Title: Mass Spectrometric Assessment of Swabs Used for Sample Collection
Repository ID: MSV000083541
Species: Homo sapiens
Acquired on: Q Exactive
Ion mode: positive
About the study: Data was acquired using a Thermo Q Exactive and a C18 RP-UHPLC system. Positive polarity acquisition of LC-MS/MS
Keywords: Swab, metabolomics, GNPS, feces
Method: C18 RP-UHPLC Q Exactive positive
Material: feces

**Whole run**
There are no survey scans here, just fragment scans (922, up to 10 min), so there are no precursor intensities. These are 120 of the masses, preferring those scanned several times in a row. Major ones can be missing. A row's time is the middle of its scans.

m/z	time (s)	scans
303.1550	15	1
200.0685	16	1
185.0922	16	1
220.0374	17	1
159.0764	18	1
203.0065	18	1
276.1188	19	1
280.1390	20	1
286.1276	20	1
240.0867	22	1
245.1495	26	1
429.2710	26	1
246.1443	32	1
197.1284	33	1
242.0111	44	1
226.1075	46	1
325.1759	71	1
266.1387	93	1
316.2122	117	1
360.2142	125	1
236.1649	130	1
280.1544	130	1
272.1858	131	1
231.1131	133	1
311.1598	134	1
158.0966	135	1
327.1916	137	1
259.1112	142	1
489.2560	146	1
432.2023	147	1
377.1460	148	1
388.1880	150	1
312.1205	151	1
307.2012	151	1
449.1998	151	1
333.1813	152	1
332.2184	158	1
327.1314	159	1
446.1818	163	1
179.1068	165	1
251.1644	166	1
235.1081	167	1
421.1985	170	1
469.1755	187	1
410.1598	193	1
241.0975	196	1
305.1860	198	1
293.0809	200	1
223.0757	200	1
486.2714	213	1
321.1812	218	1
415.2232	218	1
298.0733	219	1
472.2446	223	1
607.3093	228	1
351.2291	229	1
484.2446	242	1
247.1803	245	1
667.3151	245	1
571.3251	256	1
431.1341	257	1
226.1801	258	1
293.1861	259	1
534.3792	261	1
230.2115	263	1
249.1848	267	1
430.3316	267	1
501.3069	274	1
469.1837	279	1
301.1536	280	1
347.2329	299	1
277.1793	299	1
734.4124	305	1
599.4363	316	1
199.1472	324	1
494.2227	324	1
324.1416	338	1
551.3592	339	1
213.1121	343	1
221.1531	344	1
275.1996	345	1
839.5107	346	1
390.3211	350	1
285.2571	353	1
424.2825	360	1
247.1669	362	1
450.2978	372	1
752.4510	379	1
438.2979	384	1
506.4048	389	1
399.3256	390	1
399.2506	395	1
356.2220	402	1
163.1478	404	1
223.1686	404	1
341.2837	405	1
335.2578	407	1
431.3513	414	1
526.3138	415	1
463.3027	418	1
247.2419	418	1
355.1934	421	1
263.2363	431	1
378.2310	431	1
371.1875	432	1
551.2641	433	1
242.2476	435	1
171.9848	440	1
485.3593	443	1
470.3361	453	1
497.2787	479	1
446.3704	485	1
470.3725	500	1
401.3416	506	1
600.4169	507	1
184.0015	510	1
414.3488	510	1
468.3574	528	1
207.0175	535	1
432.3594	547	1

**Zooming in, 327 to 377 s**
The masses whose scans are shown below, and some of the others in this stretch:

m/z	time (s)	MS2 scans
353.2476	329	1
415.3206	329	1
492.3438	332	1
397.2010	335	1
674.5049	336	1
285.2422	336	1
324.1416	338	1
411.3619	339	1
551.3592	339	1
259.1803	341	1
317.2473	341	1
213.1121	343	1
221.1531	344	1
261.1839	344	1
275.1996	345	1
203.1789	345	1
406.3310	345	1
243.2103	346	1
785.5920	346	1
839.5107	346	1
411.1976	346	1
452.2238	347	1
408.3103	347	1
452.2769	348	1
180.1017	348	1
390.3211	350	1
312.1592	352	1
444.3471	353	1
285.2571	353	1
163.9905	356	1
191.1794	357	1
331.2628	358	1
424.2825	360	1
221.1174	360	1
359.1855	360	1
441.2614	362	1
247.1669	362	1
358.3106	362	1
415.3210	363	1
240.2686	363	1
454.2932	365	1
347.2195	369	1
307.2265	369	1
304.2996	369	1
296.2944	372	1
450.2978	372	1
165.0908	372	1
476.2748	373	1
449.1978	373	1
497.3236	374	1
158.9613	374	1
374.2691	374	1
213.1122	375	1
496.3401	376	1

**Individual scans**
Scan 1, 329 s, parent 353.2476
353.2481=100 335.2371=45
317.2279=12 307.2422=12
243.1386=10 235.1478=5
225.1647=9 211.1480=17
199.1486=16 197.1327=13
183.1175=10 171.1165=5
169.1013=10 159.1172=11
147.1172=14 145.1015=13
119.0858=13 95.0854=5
Ion formula C24H33O2+; adduct and structure open. Estimated probability 1.00. Class: Steroids and steroid derivatives.
Peak formulas, by exact mass: 95.0854 C7H11+ | 119.0858 C9H11+ | 145.1015 C11H13+ | 147.1172 C11H15+ | 159.1172 C12H15+ (C12H18O2 lost) | 169.1013 C13H13+ (C11H20O2 lost) | 171.1165 C13H15+ (C11H18O2 lost) | 183.1175 C14H15+ (C10H18O2 lost) | 197.1327 C15H17+ (C9H16O2 lost) | 199.1486 C15H19+ (C9H14O2 lost) | 211.1480 C16H19+ (C8H14O2 lost) | 225.1647 C17H21+ (C7H12O2 lost) | 235.1478 C18H19+ (C6H14O2 lost) | 243.1386 C16H19O2+ (C8H14 lost) | 307.2422 C23H31+ (CH2O2 lost) | 317.2279 C24H29+ (2 H2O lost) | 335.2371 C24H31O+ (H2O lost) | 353.2481 precursor

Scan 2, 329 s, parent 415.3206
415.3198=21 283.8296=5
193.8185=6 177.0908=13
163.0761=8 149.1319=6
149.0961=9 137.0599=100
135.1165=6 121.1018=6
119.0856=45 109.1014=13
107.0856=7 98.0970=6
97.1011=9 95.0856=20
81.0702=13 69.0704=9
Ion formula C27H43O3+; adduct and structure open. Estimated probability 0.99. Class: Prenol lipids.
Peak formulas, by exact mass: 69.0704 C5H9+ | 81.0702 C6H9+ | 95.0856 C7H11+ | 97.1011 C7H13+ | 107.0856 C8H11+ | 109.1014 C8H13+ | 119.0856 C9H11+ | 121.1018 C9H13+ | 135.1165 C10H15+ | 137.0599 C8H9O2+ | 149.0961 C10H13O+ | 149.1319 C11H17+ | 163.0761 C10H11O2+ | 177.0908 C11H13O2+ | 415.3198 precursor

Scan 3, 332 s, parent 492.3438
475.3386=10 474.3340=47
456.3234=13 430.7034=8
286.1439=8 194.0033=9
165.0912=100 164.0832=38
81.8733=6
Mass differences fit H2O to 474.3340, 2 H2O to 456.3234.

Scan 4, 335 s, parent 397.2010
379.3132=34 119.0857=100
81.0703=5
Ion formula C24H29O5+; adduct and structure open. Estimated probability 0.96.
Possible structures for C24H30O6 [M+H-H2O]+ (probability): Dimethyldibenzylidene sorbitol, Cc1ccc(C2OC3COC(c4ccc(C)c(C)c4)OC3C(C(O)CO)O2)cc1C (0.21) | Cc1ccc(C)c(C2OC3COC(c4cc(C)ccc4C)OC3C(C(O)CO)O2)c1 (0.07) | something else (0.72)
Peak formulas, by exact mass: 81.0703 C6H9+ | 119.0857 C9H11+

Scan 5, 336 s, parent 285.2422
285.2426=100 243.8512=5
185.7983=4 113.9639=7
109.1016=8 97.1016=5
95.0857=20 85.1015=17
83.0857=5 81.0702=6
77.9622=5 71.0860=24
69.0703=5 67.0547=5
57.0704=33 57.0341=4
Ion formula C17H33O3+; adduct and structure open. Estimated probability 1.00. Class: Glycerolipids.
Peak formulas, by exact mass: 57.0341 C3H5O+ | 57.0704 C4H9+ | 67.0547 C5H7+ | 69.0703 C5H9+ | 71.0860 C5H11+ | 81.0702 C6H9+ | 83.0857 C6H11+ | 85.1015 C6H13+ | 95.0857 C7H11+ (C10H22O3 lost) | 97.1016 C7H13+ (C10H20O3 lost) | 109.1016 C8H13+ (C9H20O3 lost) | 285.2426 precursor

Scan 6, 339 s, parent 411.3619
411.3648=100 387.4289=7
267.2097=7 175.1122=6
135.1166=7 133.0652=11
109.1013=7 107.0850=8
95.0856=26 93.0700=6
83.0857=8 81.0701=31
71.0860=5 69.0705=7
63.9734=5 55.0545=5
Tentative composition C29H47O+. Estimated probability 0.85.
Possible structures (probability): Stigmasta-3,5-dien-7-one, CCC(CCC(C)C1CCC2C3C(=O)C=C4C=CCCC4(C)C3CCC12C)C(C)C as [M+H]+ (0.15) | C=C1CC2CCC3(C)C4CCC5(C)C(C(C)CCCC(C)C)CCC5C4CC23C1=O as [M+H]+ (0.04) | CCC(CCC(C)C1CCC2C3C(=O)C=C4CC(O)CCC4(C)C3CCC12C)C(C)C as [M+H-H2O]+ (0.03) | something else (0.78)
Peak formulas, by exact mass: 55.0545 C4H7+ | 69.0705 C5H9+ | 71.0860 C5H11+ | 81.0701 C6H9+ | 83.0857 C6H11+ | 93.0700 C7H9+ | 95.0856 C7H11+ | 107.0850 C8H11+ | 109.1013 C8H13+ | 133.0652 C9H9O+ | 135.1166 C10H15+ | 175.1122 C12H15O+ | 411.3648 precursor

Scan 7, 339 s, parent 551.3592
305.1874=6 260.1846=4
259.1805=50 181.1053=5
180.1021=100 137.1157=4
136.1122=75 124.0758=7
Small ions: 136.1122 C9H14N+, 124.0758 C7H10NO+.

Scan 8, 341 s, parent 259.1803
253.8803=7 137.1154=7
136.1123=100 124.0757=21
Ranked ion formulas (unconfirmed): C16H23N2O+, score 0.44. Small ions: 136.1123 C9H14N+, 124.0757 C7H10NO+.

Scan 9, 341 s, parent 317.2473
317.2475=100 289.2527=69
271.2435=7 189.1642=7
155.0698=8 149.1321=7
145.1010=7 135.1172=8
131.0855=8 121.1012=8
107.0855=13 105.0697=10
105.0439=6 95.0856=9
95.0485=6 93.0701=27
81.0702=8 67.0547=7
Ion formula C21H33O2+; adduct and structure open. Estimated probability 0.98.
Peak formulas, by exact mass: 67.0547 C5H7+ | 81.0702 C6H9+ | 93.0701 C7H9+ | 95.0485 C6H7O+ | 95.0856 C7H11+ | 105.0697 C8H9+ | 107.0855 C8H11+ | 121.1012 C9H13+ (C12H20O2 lost) | 131.0855 C10H11+ (C11H22O2 lost) | 135.1172 C10H15+ (C11H18O2 lost) | 145.1010 C11H13+ (C10H20O2 lost) | 149.1321 C11H17+ (C10H16O2 lost) | 189.1642 C14H21+ (C7H12O2 lost) | 271.2435 C20H31+ (CH2O2 lost) | 289.2527 C20H33O+ (CO lost) | 317.2475 precursor

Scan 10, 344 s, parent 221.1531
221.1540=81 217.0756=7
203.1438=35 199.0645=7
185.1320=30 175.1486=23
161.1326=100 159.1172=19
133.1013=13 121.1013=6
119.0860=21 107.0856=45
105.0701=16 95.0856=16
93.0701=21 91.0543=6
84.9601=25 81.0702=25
C14H21O2+; most likely C14H20O2 as [M+H]+. No structure assigned. Estimated probability 0.84.
Peak formulas, by exact mass: 81.0702 C6H9+ (C8H12O2 lost) | 91.0543 C7H7+ (C7H14O2 lost) | 93.0701 C7H9+ (C7H12O2 lost) | 95.0856 C7H11+ (C7H10O2 lost) | 105.0701 C8H9+ (C6H12O2 lost) | 107.0856 C8H11+ (C6H10O2 lost) | 119.0860 C9H11+ (C5H10O2 lost) | 121.1013 C9H13+ (C5H8O2 lost) | 133.1013 C10H13+ (C4H8O2 lost) | 159.1172 C12H15+ (C2H6O2 lost) | 161.1326 C12H17+ (C2H4O2 lost) | 175.1486 C13H19+ (CH2O2 lost) | 185.1320 C14H17+ (2 H2O lost) | 203.1438 C14H19O+ (H2O lost) | 221.1540 precursor

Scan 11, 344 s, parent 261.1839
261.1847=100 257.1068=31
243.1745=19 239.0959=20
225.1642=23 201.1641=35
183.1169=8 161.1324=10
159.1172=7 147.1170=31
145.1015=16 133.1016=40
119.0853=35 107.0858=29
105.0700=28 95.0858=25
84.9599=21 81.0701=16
Ion formula C17H25O2+; adduct and structure open. May be an in-source fragment. Estimated probability 1.00.
Peak formulas, by exact mass: 81.0701 C6H9+ (C11H16O2 lost) | 95.0858 C7H11+ (C10H14O2 lost) | 105.0700 C8H9+ (C9H16O2 lost) | 107.0858 C8H11+ (C9H14O2 lost) | 119.0853 C9H11+ (C8H14O2 lost) | 133.1016 C10H13+ (C7H12O2 lost) | 145.1015 C11H13+ (C6H12O2 lost) | 147.1170 C11H15+ (C6H10O2 lost) | 159.1172 C12H15+ (C5H10O2 lost) | 161.1324 C12H17+ (C5H8O2 lost) | 183.1169 C14H15+ | 201.1641 C15H21+ (C2H4O2 lost) | 225.1642 C17H21+ (2 H2O lost) | 243.1745 C17H23O+ (H2O lost) | 261.1847 precursor

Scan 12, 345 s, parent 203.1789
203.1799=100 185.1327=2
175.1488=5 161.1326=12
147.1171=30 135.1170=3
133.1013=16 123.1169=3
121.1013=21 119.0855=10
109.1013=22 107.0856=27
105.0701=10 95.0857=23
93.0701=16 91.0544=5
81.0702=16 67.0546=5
Ion formula C15H23+; adduct and structure open. Estimated probability 1.00.
Peak formulas, by exact mass: 67.0546 C5H7+ (C10H16 lost) | 81.0702 C6H9+ (C9H14 lost) | 91.0544 C7H7+ (C8H16 lost) | 93.0701 C7H9+ (C8H14 lost) | 95.0857 C7H11+ (C8H12 lost) | 105.0701 C8H9+ (C7H14 lost) | 107.0856 C8H11+ (C7H12 lost) | 109.1013 C8H13+ (C7H10 lost) | 119.0855 C9H11+ (C6H12 lost) | 121.1013 C9H13+ (C6H10 lost) | 123.1169 C9H15+ (C6H8 lost) | 133.1013 C10H13+ (C5H10 lost) | 135.1170 C10H15+ (C5H8 lost) | 147.1171 C11H15+ (C4H8 lost) | 161.1326 C12H17+ (C3H6 lost) | 175.1488 C13H19+ (C2H4 lost) | 203.1799 precursor

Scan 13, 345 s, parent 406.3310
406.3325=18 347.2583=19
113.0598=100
C25H44NO3+; most likely C25H44NO3 as [M]+. No structure assigned. Estimated probability 0.72.
Peak formulas, by exact mass: 113.0598 C6H9O2+ | 347.2583 C22H35O3+ (C3H9N lost) | 406.3325 precursor

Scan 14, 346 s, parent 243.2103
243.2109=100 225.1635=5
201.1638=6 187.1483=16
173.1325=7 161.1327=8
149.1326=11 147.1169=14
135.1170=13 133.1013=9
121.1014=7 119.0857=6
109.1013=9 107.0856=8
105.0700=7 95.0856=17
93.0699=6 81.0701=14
Ion formula C18H27+; adduct and structure open. Estimated probability 1.00.
Peak formulas, by exact mass: 81.0701 C6H9+ (C12H18 lost) | 93.0699 C7H9+ (C11H18 lost) | 95.0856 C7H11+ (C11H16 lost) | 105.0700 C8H9+ (C10H18 lost) | 107.0856 C8H11+ (C10H16 lost) | 109.1013 C8H13+ (C10H14 lost) | 119.0857 C9H11+ (C9H16 lost) | 121.1014 C9H13+ (C9H14 lost) | 133.1013 C10H13+ (C8H14 lost) | 135.1170 C10H15+ (C8H12 lost) | 147.1169 C11H15+ (C7H12 lost) | 149.1326 C11H17+ (C7H10 lost) | 161.1327 C12H17+ (C6H10 lost) | 173.1325 C13H17+ (C5H10 lost) | 187.1483 C14H19+ (C4H8 lost) | 201.1638 C15H21+ (C3H6 lost) | 243.2109 precursor

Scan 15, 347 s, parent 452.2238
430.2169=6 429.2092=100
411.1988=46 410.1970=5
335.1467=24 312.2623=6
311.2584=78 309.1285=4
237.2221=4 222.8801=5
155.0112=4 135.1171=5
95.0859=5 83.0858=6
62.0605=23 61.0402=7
Small ions: 83.0858 C6H11+, 62.0605 C2H8NO+.

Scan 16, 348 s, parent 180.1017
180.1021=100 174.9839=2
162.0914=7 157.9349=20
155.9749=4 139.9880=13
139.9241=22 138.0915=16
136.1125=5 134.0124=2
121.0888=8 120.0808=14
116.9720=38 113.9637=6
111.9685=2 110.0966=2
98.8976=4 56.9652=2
Ion formula C10H14NO2+; adduct and structure open.

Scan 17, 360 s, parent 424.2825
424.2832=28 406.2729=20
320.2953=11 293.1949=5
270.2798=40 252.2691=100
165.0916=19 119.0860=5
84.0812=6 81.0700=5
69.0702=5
C20H43NO6P+; most likely C20H42NO6P as [M+H]+. No structure assigned. Estimated probability 0.87. Class: Glycerophospholipids.
Peak formulas, by exact mass: 69.0702 C5H9+ | 81.0700 C6H9+ | 84.0812 C5H10N+ | 119.0860 C9H11+ | 165.0916 C10H13O2+ | 252.2691 C17H34N+ (C3H9O6P lost) | 270.2798 C17H36NO+ (C3H7O5P lost) | 406.2729 C20H41NO5P+ (H2O lost) | 424.2832 precursor

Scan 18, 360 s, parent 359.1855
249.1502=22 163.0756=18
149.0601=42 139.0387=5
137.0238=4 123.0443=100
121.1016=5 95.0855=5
Likely Malabaricone C, O=C(CCCCCCCCc1ccc(O)c(O)c1)c1c(O)cccc1O (C21H26O5, [M+H]+). Estimated probability 0.72. Class: Organooxygen compounds.
Possible structures for C21H26O5 [M+H]+ (probability): Malabaricone C, O=C(CCCCCCCCc1ccc(O)c(O)c1)c1c(O)cccc1O (0.72) | something else (0.28)
Peak formulas, by exact mass: 95.0855 C7H11+ | 121.1016 C9H13+ | 123.0443 C7H7O2+ | 137.0238 C7H5O3+ | 139.0387 C7H7O3+ | 149.0601 C9H9O2+ | 163.0756 C10H11O2+ (C11H16O3 lost)

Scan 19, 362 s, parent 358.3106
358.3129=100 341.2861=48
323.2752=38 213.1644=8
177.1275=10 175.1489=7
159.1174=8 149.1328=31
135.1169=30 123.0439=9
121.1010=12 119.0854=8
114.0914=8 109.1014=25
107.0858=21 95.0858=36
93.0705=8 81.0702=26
Ion formula C24H40NO+; adduct and structure open. Estimated probability 0.97. Class: Steroids and steroid derivatives.
Peak formulas, by exact mass: 81.0702 C6H9+ | 93.0705 C7H9+ | 95.0858 C7H11+ | 107.0858 C8H11+ | 109.1014 C8H13+ | 114.0914 C6H12NO+ | 119.0854 C9H11+ | 121.1010 C9H13+ | 135.1169 C10H15+ | 149.1328 C11H17+ | 159.1174 C12H15+ (C12H25NO lost) | 175.1489 C13H19+ (C11H21NO lost) | 177.1275 C12H17O+ (C12H23N lost) | 213.1644 C16H21+ (C8H19NO lost) | 323.2752 C24H35+ (H2O + NH3 lost) | 358.3129 precursor

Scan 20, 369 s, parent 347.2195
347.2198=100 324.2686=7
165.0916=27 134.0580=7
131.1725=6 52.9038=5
Tentative composition C19H32NaO4+. Estimated probability 0.51.
Peak formulas, by exact mass: 165.0916 C10H13O2+ (C9H19NaO2 lost) | 347.2198 precursor

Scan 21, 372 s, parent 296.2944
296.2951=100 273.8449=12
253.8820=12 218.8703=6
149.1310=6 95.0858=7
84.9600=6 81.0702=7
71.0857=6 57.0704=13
Tentative composition C19H38NO+.

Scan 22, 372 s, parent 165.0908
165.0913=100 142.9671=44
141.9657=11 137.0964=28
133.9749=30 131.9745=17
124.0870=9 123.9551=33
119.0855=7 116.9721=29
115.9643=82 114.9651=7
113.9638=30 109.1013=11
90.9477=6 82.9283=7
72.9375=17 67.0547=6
Ion formula C10H13O2+; adduct and structure open. May be an in-source fragment. Some main peaks are unassigned, so the spectrum may be mixed.

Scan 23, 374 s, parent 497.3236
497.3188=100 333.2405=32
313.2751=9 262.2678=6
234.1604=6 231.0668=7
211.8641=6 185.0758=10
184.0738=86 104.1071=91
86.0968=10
Small ions: 104.1071 C5H14NO+, 86.0968 C5H12N+.

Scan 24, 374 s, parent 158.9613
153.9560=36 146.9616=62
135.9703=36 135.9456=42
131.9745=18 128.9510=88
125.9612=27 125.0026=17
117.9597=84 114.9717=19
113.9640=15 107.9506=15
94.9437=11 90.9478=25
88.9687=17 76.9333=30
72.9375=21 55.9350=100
Reads as salt cluster ion. Estimated probability 0.80.

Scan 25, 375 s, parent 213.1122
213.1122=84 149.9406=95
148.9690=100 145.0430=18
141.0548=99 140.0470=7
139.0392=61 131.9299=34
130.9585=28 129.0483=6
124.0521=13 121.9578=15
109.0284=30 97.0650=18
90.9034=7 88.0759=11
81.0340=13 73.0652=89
Ion formula C11H17O4+; adduct and structure open. Estimated probability 0.93.
Peak formulas, by exact mass: 73.0652 C4H9O+ (C7H8O3 lost) | 81.0340 C5H5O+ (C6H12O3 lost) | 97.0650 C6H9O+ (C5H8O3 lost) | 109.0284 C6H5O2+ (C5H12O2 lost) | 124.0521 C7H8O2+• | 139.0392 C7H7O3+ (C4H10O lost) | 141.0548 C7H9O3+ (C4H8O lost) | 213.1122 precursor

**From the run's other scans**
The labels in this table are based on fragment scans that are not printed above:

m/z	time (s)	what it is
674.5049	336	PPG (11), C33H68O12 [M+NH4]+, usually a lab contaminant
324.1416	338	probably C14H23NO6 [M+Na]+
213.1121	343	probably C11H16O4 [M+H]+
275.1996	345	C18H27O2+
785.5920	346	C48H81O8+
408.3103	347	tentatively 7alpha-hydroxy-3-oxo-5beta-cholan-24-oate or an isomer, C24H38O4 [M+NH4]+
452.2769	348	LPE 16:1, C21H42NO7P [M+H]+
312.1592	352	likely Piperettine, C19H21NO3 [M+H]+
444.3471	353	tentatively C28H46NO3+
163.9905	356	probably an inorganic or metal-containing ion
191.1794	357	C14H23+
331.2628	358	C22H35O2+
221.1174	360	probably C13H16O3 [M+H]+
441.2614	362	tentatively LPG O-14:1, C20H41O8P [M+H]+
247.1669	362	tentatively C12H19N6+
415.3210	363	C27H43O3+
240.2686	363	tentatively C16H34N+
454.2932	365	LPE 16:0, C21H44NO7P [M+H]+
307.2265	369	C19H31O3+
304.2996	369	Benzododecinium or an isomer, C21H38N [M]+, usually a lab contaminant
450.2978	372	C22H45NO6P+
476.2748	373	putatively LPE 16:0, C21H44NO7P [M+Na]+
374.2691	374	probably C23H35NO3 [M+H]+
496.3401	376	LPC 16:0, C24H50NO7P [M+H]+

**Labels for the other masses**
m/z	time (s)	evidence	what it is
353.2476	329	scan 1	C24H33O2+
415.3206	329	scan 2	C27H43O3+
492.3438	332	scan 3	unknown
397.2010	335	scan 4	C24H29O5+
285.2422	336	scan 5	C17H33O3+
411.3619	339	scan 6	tentatively C29H47O+
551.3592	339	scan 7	unknown
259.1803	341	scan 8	unknown
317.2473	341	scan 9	C21H33O2+
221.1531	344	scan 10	probably C14H20O2 [M+H]+
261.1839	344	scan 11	C17H25O2+
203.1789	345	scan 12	C15H23+
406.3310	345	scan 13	probably C25H44NO3 [M]+
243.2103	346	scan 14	C18H27+
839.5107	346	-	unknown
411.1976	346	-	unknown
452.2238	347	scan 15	unknown
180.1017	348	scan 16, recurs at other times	probably C10H14NO2+ (perhaps background, or a peak's tail)
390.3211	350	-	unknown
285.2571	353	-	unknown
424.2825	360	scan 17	probably C20H42NO6P [M+H]+
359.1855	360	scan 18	likely Malabaricone C, C21H26O5 [M+H]+
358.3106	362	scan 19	C24H40NO+
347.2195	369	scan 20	tentatively C19H32NaO4+
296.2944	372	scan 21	tentatively C19H38NO+
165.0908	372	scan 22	probably C10H13O2+ (the spectrum may be mixed)
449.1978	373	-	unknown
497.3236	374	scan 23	unknown
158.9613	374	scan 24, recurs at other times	probably a salt cluster ion (perhaps background, or a peak's tail)
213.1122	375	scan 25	C11H17O4+